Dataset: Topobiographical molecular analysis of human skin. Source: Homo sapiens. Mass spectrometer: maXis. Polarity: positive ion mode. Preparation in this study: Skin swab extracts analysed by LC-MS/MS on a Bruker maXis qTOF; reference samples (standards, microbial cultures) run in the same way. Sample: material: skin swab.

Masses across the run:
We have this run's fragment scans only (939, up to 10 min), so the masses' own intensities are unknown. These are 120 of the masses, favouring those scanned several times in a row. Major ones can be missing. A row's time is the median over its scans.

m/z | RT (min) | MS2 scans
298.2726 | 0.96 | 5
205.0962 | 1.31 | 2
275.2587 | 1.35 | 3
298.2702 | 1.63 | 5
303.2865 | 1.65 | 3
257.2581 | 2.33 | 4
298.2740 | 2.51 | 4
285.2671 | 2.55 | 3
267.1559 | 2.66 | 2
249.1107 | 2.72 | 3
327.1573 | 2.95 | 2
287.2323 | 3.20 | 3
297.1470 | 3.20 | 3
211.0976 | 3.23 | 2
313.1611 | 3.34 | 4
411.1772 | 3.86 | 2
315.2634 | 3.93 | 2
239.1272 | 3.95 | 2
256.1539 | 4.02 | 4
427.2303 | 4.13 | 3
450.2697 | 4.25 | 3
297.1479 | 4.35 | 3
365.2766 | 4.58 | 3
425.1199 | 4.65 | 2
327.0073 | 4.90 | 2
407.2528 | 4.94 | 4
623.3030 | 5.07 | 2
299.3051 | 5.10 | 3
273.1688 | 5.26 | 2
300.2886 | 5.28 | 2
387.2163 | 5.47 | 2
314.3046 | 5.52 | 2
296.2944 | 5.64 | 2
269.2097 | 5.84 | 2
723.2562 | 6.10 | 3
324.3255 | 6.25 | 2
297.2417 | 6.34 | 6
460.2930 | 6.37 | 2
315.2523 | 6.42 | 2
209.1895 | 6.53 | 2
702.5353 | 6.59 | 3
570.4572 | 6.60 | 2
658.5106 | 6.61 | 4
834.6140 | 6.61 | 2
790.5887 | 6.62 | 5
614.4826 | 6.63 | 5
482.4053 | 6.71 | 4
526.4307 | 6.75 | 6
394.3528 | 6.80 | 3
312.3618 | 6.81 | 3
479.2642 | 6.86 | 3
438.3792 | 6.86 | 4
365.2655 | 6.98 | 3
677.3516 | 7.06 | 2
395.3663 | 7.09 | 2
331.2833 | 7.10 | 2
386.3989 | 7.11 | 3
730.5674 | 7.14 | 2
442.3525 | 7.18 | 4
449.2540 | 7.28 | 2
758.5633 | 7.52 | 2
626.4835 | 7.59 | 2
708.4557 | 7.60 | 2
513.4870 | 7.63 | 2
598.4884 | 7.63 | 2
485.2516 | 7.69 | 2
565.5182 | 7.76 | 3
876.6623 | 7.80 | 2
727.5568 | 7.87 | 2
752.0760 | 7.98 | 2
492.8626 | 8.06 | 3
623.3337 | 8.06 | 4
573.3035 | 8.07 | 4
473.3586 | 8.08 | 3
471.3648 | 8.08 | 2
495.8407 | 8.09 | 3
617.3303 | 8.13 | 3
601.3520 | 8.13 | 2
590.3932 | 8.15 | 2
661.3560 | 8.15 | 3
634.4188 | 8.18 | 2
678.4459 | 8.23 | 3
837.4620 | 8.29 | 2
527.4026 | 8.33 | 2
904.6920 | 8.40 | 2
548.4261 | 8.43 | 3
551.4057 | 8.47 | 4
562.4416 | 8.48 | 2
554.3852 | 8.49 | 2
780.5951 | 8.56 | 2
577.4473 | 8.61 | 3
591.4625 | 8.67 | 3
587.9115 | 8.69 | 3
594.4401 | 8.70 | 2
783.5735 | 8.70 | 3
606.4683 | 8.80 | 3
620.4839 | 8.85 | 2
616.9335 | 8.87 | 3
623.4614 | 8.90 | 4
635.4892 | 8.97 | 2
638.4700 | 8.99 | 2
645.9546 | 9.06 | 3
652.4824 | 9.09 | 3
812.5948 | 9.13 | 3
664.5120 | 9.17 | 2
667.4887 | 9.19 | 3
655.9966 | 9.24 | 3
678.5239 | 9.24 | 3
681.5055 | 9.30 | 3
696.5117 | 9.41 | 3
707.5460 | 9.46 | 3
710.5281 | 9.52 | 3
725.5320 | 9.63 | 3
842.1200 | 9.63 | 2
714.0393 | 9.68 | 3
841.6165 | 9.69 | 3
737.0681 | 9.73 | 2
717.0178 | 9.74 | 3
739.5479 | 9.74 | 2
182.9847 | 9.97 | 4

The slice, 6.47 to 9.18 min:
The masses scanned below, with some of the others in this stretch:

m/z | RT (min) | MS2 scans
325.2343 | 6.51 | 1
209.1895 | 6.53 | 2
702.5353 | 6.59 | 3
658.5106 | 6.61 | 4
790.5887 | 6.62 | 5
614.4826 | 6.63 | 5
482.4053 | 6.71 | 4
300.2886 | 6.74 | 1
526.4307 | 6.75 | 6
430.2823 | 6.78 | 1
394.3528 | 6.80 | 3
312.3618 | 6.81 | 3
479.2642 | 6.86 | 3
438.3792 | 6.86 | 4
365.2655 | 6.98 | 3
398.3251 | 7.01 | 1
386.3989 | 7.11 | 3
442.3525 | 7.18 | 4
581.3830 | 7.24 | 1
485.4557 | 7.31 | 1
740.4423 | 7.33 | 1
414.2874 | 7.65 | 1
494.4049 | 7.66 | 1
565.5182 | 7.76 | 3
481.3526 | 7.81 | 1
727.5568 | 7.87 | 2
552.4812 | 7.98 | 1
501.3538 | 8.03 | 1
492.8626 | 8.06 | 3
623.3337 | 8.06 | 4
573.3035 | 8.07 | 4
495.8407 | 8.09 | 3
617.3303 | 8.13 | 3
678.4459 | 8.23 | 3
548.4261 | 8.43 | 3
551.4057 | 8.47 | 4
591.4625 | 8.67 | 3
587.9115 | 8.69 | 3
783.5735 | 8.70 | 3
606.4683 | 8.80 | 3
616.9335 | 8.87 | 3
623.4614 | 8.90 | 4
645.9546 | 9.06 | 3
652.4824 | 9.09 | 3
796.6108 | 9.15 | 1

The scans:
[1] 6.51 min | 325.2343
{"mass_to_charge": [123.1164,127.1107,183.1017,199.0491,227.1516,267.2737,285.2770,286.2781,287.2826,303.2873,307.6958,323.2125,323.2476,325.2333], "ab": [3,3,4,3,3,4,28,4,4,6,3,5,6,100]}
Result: Tentative composition C17H34NaO4+. This ion alone may not settle the call.

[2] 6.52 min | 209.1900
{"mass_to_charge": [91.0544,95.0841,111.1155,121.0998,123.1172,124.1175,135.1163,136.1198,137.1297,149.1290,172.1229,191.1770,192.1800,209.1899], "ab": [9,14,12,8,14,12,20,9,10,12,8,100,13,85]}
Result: Ion C14H25O+, likely [M+H]+ of C14H24O; structure open. (p = 0.72).
Fragment ions:
209.1899 C14H25O+ (precursor)
191.1770 C14H23+ (H2O lost)
135.1163 C10H15+ (C4H10O lost)
123.1172 C9H15+ (C5H10O lost)
121.0998 C9H13+ (C5H12O lost)
111.1155 C8H15+ (C6H10O lost)
95.0841 C7H11+
91.0544 C7H7+

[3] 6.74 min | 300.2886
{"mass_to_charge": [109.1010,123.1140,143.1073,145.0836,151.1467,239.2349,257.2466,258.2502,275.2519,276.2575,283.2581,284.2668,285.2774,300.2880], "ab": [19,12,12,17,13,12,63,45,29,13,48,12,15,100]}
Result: Tentative composition C18H38NO2+.

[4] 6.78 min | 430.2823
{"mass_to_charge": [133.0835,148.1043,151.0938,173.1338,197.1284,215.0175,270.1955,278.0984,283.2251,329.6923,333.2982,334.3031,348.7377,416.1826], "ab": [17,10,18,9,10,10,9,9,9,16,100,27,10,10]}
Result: Tentative composition C19H44NO7S+. This ion alone may not settle the call. (p = 0.63).
Fragment ions:
333.2982 C19H41O4+ (H3NO3S lost)
283.2251 C17H31O3+
173.1338 C10H21S+
151.0938 C6H15O4+
133.0835 C6H13O3+

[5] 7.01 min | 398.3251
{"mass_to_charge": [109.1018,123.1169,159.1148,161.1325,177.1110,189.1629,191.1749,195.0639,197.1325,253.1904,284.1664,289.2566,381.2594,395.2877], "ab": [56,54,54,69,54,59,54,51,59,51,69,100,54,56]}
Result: Composition C23H44NO4+; not identified further. This ion alone may not settle the call.

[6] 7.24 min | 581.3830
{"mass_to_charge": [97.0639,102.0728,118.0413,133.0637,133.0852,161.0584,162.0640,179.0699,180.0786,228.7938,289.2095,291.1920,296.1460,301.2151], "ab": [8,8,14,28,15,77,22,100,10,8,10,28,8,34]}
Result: Likely Octinoxate, CCCCC(CC)COC(=O)C=Cc1ccc(OC)cc1 (C18H26O3, [2M+H]+). (p = 0.90). Likely class: Cinnamic acids and derivatives. This ion alone may not settle the call.
Fragment ions:
301.2151 C20H29O2+
291.1920 C18H27O3+
179.0699 C10H11O3+ (piece *OC(=O)C=Cc1ccc(OC)cc1)
161.0584 C10H9O2+ (piece *C(=O)C=Cc1ccc(OC)cc1)
133.0637 C9H9O+ (piece *C=Cc1ccc(OC)cc1)
97.0639 C6H9O+

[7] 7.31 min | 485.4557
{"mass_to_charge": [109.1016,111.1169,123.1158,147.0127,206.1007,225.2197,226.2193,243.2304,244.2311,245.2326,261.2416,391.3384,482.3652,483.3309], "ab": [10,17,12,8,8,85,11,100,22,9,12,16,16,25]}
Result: Tentative composition C30H61O4+. (p = 0.57).
Fragment ions:
261.2416 C15H33O3+
243.2304 C15H31O2+
225.2197 C15H29O+
123.1158 C9H15+
111.1169 C8H15+
109.1016 C8H13+

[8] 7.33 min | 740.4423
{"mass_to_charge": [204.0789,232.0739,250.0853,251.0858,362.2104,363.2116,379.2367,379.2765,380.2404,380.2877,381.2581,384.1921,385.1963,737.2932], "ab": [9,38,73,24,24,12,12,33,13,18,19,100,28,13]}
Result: Tentatively Octocrylene, CCCCC(CC)COC(=O)C(C#N)=C(c1ccccc1)c1ccccc1 (C24H27NO2, [2M+NH4]+). This ion alone may not settle the call. (p = 0.63).
Fragment ions:
381.2581 C29H33+
380.2877 C21H38N3O3+
379.2765 C25H35N2O+
362.2104 C24H28NO2+
250.0853 C16H12NO2+
232.0739 C16H10NO+
204.0789 C15H10N+

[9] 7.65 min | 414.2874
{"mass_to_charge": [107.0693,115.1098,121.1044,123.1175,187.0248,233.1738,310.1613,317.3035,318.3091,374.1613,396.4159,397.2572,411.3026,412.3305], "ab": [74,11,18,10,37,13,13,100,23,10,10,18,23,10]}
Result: Ion C19H44NO6S+, likely [M+NH4]+ of C19H40O6S; structure open. A better scan would help confirm this. (p = 0.73).
Fragment ions:
397.2572 C19H41O6S+ (NH3 lost)
317.3035 C19H41O3+ (H3NO3S lost)
233.1738 C12H25O4+
123.1175 C9H15+
115.1098 C7H15O+
107.0693 C4H11O3+
Candidates for C19H40O6S [M+NH4]+, with the chance of each:
2-(2-pentadecoxyethoxy)ethyl hydrogen sulfate, CCCCCCCCCCCCCCCOCCOCCOS(=O)(=O)O, p=35%
something else, p=65%

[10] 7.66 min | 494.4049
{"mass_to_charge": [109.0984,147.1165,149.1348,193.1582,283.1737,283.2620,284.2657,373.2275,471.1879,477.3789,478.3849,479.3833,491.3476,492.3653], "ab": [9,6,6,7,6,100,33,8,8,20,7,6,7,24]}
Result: Composition C26H56NO7+; not identified further. A better scan would help confirm this. Much of the strong signal is not assigned to this ion.

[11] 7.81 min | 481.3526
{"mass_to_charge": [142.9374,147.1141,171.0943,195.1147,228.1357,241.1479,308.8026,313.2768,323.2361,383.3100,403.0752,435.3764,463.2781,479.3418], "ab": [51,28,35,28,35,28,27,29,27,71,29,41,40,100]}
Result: Tentative composition C26H50NaO6+. This ion alone may not settle the call.

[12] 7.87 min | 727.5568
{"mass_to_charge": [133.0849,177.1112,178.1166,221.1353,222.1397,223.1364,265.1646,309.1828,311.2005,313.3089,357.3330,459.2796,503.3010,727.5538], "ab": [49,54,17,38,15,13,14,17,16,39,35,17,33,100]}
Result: Tentative composition C38H79O12+. (p = 0.57).
Fragment ions:
727.5538 C38H79O12+ (precursor)
503.3010 C22H47O12+
459.2796 C20H43O11+
357.3330 C22H45O3+
313.3089 C20H41O2+
311.2005 C21H27O2+
309.1828 C21H25O2+
265.1646 C12H25O6+
221.1353 C10H21O5+
177.1112 C8H17O4+
133.0849 C6H13O3+
Candidates for C38H78O12 [M+H]+, with the chance of each:
CCCCCCCCCCCCCCCCOCCOCCOCCOCCOCCOCCOCCOCCOCCOCCOCCO, p=37%
something else, p=63%

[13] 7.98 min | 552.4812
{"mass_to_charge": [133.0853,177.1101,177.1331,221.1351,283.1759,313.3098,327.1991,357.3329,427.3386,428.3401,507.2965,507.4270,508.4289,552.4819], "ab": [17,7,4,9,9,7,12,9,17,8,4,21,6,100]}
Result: Tentative composition C30H66NO7+.

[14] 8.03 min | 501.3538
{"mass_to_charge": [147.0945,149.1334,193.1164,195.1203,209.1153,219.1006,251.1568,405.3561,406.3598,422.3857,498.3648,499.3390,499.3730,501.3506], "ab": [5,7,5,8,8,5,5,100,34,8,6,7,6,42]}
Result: Tentative composition C26H54KO6+. This ion alone may not settle the call. (p = 0.61).
Fragment ions:
501.3506 C26H54KO6+ (precursor)
405.3561 C23H49O5+ (C3H5KO lost)
195.1203 C8H19O5+
149.1334 C11H17+

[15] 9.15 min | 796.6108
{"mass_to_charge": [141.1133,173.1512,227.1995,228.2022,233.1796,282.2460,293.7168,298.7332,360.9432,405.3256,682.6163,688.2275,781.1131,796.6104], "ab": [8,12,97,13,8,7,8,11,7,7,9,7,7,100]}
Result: [M+NH4]+ of C42H82O12; a weak lead is CCCCCCCCCCCC(=O)OCCOCCOCCOCCOCCOCCOCCOCCOCCOC(=O)CCCCCCCCCCC or something close to it. A better scan would help confirm this. (p = 0.53).
Fragment ions:
796.6104 C42H86NO12+ (precursor)
227.1995 C14H27O2+
173.1512 C10H21O2+

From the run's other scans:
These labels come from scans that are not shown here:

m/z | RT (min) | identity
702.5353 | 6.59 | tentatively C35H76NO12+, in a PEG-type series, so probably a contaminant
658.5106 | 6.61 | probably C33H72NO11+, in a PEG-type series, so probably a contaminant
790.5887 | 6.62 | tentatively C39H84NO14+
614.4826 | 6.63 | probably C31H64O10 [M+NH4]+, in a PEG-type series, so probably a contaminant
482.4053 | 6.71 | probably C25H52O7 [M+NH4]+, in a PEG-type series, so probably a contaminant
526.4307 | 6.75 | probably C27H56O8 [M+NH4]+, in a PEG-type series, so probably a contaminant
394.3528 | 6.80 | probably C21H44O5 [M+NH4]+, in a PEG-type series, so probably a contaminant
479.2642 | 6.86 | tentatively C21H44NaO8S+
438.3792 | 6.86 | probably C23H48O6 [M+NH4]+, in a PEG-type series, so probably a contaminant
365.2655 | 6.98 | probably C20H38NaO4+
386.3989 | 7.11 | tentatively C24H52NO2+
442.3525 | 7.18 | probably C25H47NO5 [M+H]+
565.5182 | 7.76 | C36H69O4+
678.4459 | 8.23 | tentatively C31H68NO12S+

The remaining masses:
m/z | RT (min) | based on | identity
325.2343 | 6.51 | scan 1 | tentatively C17H34NaO4+
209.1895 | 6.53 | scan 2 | probably C14H24O [M+H]+
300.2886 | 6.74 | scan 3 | tentatively C18H38NO2+
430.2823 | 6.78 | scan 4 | tentatively C19H44NO7S+
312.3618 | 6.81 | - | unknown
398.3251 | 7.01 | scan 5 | probably C23H44NO4+
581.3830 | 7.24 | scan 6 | likely Octinoxate, C18H26O3 [2M+H]+, usually a lab contaminant
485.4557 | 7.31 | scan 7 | tentatively C30H61O4+
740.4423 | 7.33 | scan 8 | tentatively Octocrylene, C24H27NO2 [2M+NH4]+, usually a lab contaminant
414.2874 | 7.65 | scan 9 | probably C19H40O6S [M+NH4]+
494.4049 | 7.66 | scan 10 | probably C26H56NO7+ (the spectrum may be mixed)
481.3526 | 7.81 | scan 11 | tentatively C26H50NaO6+
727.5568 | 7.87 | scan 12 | tentatively C38H79O12+
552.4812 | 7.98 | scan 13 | tentatively C30H66NO7+
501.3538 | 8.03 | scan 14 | tentatively C26H54KO6+
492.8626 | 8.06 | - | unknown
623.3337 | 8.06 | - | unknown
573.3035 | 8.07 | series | probably an ethoxylated polymer, one of a series 44.026 Da apart in neutral mass
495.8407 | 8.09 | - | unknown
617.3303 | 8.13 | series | probably an ethoxylated polymer, one of a series 44.026 Da apart in neutral mass
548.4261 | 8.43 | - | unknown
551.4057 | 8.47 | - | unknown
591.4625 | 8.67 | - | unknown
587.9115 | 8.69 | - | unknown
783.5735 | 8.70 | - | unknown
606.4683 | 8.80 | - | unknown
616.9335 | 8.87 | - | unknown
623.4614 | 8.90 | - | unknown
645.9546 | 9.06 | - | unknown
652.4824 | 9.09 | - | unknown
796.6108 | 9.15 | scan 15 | tentatively CCCCCCCCCCCC(=O)OCCOCCOCCOCCOCCOCCOCCOCCOCCOC(=O)CCCCCCCCCCC or an isomer, C42H82O12 [M+NH4]+, usually a lab contaminant